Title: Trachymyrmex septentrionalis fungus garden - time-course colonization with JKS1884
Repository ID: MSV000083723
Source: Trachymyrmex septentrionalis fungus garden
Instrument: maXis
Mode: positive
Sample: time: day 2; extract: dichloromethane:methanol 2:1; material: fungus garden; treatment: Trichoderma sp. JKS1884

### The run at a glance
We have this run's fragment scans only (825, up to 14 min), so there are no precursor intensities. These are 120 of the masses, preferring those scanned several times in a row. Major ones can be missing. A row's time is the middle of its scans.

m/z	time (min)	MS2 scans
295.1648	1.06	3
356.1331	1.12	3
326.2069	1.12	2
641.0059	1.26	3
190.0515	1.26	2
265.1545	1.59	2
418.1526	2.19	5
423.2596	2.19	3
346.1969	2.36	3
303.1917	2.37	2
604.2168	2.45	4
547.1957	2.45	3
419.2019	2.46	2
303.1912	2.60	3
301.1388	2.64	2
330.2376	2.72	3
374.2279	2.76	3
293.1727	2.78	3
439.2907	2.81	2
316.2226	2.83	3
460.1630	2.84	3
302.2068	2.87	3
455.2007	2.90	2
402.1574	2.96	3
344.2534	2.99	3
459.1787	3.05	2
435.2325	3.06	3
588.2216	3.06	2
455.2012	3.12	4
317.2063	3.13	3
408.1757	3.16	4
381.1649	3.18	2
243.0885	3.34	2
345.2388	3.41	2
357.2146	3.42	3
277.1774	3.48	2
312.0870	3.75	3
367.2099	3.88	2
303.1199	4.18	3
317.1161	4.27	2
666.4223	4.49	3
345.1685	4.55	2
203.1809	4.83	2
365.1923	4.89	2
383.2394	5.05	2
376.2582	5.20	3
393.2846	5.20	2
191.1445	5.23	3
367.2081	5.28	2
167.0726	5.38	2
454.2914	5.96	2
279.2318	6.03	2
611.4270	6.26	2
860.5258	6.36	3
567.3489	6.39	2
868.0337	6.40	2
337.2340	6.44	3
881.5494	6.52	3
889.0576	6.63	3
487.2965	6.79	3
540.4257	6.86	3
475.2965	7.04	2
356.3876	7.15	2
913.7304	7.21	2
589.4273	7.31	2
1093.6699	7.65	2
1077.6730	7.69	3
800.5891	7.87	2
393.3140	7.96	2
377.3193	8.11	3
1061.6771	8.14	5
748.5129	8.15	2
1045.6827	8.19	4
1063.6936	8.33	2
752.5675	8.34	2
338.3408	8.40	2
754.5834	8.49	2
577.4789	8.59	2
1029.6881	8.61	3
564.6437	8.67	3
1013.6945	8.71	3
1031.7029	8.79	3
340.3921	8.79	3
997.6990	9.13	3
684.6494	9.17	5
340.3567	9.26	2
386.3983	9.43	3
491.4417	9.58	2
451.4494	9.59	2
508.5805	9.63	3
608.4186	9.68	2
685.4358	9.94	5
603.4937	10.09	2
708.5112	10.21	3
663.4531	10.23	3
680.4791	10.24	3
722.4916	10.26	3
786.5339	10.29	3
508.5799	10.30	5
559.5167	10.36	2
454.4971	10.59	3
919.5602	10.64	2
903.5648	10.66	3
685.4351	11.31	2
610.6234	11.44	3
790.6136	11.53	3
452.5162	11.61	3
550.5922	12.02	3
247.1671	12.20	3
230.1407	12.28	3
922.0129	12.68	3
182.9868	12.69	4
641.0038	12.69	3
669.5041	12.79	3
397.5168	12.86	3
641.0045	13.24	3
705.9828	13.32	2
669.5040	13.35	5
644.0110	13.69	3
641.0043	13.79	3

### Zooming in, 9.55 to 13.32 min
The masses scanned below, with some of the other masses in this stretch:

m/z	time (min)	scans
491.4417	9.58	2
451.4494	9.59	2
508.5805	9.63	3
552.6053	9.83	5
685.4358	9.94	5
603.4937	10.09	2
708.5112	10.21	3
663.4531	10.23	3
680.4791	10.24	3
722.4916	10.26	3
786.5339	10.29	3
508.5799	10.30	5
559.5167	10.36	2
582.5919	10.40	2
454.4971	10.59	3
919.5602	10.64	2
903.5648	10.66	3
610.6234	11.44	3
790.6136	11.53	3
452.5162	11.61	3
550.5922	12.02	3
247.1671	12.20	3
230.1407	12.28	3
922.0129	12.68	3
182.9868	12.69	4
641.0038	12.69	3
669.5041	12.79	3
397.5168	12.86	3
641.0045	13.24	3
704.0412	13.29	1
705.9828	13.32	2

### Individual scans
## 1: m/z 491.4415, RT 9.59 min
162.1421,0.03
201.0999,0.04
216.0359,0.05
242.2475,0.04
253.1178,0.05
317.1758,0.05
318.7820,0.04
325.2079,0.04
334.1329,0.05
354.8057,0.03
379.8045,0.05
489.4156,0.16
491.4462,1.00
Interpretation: Tentative composition C30H60NaO3+. A better scan would help confirm this.

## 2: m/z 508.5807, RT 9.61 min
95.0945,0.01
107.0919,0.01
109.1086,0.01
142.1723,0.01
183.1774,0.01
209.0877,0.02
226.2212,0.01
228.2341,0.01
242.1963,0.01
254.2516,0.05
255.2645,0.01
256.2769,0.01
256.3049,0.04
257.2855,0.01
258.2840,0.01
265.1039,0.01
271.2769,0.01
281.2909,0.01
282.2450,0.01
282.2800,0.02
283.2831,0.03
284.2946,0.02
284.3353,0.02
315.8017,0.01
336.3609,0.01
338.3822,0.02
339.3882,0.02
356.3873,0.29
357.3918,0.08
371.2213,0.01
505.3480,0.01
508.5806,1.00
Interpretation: Tentative composition C35H74N+. A better scan would help confirm this.

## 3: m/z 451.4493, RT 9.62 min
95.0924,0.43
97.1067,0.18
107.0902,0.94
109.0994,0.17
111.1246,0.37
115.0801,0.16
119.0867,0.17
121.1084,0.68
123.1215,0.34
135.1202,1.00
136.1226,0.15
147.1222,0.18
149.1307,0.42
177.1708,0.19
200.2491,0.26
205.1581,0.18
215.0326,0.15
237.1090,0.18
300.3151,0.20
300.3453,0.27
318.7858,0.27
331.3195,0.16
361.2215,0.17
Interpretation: Tentative composition C30H59O2+. Much of the strong signal is not assigned to this ion.

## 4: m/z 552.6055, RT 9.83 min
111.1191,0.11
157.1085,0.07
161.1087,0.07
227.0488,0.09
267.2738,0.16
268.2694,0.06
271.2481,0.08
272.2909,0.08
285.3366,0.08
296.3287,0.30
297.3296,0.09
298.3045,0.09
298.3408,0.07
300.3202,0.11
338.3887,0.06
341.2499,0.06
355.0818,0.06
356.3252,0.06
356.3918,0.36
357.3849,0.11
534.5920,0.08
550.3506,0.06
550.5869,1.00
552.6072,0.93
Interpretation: The ion is C37H78NO+. A better scan would help confirm this.

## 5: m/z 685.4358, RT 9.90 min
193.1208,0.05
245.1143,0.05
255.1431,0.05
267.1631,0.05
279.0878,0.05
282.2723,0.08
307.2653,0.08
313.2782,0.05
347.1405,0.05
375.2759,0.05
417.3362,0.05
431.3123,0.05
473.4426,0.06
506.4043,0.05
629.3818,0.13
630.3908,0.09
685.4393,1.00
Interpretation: The ion is C42H63NaO4P+. This ion alone may not settle the call.

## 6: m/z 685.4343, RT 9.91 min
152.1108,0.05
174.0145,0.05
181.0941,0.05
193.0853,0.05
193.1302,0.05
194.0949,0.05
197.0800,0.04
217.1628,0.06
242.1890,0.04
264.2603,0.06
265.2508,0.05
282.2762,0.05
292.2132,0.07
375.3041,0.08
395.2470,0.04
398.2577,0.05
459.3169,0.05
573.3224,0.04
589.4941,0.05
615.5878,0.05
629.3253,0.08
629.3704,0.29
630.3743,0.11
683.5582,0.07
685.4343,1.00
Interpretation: The ion is C42H63NaO4P+. This ion alone may not settle the call.

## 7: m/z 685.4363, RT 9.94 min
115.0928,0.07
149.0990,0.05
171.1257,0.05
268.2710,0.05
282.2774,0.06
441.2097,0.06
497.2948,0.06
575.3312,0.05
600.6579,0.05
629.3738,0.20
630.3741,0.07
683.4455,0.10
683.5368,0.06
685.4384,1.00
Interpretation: Tentative composition C42H63NaO4P+. This ion alone may not settle the call.

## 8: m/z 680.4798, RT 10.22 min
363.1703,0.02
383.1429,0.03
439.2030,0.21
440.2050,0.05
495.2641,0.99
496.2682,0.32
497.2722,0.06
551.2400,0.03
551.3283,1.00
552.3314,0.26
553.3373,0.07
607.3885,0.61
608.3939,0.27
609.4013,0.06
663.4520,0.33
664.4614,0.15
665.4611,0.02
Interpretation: [M+NH4]+ of C42H63O4P, probably Tris(2,4-di-tert-butylphenyl)phosphate, CC(C)(C)c1ccc(OP(=O)(Oc2ccc(C(C)(C)C)cc2C(C)(C)C)Oc2ccc(C(C)(C)C)cc2C(C)(C)C)c(C(C)(C)C)c1.

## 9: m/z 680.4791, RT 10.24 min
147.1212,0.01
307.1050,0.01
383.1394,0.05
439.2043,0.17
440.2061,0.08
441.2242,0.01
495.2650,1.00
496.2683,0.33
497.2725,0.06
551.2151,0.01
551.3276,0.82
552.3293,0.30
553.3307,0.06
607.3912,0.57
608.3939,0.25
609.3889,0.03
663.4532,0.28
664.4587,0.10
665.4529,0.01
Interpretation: Tentative composition C42H67NO4P+. (p = 0.86). Likely class: Organic phosphoric acids and derivatives.
Peak formulas, by exact mass:
439.2043 C26H32O4P+
551.3276 C34H48O4P+
607.3912 C38H56O4P+ loss of C4H11N
663.4532 C42H64O4P+ loss of NH3

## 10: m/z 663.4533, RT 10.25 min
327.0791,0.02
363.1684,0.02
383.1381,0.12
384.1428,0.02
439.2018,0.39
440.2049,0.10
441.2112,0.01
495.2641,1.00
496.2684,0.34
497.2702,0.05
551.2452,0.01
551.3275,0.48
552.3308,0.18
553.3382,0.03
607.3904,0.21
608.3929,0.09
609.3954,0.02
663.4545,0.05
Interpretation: Elutes with scan 8, and together they fit one molecule, C42H63O4P, as [M+NH4]+ there and [M+H]+ here. So this ion is probably C42H64O4P+.

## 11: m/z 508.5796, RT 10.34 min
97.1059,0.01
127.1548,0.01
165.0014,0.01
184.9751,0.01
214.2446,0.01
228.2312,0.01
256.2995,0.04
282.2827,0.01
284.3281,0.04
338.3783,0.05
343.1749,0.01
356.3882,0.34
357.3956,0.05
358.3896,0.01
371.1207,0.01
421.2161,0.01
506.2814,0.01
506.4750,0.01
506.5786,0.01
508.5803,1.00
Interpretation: Tentative composition C35H74N+. A better scan would help confirm this.

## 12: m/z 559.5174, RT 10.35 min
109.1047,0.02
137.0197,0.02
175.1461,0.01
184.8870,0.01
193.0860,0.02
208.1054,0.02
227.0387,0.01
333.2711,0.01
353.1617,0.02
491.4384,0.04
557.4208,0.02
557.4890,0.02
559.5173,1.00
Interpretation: The ion is C34H68N2NaO2+. This ion alone may not settle the call.

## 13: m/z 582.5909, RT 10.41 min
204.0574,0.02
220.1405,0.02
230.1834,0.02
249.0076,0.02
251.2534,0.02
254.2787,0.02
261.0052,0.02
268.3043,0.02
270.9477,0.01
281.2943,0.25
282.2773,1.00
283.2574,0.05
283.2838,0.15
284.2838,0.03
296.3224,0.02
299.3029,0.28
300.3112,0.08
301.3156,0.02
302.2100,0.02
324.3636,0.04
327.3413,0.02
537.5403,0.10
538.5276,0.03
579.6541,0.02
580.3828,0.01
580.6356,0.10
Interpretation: Tentative composition C36H76N3O2+. A better scan would help confirm this.

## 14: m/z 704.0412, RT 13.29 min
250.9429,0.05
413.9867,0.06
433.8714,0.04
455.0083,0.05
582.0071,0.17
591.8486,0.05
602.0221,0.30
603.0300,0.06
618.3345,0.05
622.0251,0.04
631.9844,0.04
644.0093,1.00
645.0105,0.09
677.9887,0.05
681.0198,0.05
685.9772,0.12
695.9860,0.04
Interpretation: C19H22ClF3N3O20+ fits the precursor's mass; [M+H]+ of C19H21ClF3N3O20. Structure not assigned.
Peak formulas, by exact mass:
644.0093 C16H17ClF2N3O20+ loss of C3H5F

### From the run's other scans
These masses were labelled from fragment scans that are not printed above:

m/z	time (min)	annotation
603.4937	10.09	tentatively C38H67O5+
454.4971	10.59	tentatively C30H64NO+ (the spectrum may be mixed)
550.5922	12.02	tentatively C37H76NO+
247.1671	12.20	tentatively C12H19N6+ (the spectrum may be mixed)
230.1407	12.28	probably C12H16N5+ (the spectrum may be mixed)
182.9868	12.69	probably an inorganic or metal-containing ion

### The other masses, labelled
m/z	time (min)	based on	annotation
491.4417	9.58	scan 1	tentatively C30H60NaO3+
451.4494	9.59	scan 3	tentatively C30H59O2+ (the spectrum may be mixed)
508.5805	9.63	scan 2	tentatively C35H74N+
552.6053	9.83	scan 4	probably C37H78NO+
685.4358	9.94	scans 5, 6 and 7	probably C42H63NaO4P+
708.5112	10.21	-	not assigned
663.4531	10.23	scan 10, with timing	probably [M+H]+ of the molecule that gives 680.4791 (likely Tris(2,4-di-tert-butylphenyl)phosphate), usually a lab contaminant
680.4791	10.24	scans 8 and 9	likely Tris(2,4-di-tert-butylphenyl)phosphate, C42H63O4P [M+NH4]+, usually a lab contaminant
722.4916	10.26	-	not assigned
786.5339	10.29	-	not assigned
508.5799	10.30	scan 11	tentatively C35H74N+
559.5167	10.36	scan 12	probably C34H68N2NaO2+
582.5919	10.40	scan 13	tentatively C36H76N3O2+
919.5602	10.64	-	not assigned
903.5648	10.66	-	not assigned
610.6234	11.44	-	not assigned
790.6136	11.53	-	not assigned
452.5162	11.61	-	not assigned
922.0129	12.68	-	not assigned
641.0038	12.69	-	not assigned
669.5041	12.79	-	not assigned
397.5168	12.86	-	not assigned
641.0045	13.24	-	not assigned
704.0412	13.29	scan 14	probably C19H21ClF3N3O20 [M+H]+
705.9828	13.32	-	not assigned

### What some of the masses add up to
- At 10.24 min, 2 masses probably come from one molecule, likely Tris(2,4-di-tert-butylphenyl)phosphate (C42H63O4P), usually a lab contaminant: 680.4791 [M+NH4]+ and 663.4531 [M+H]+.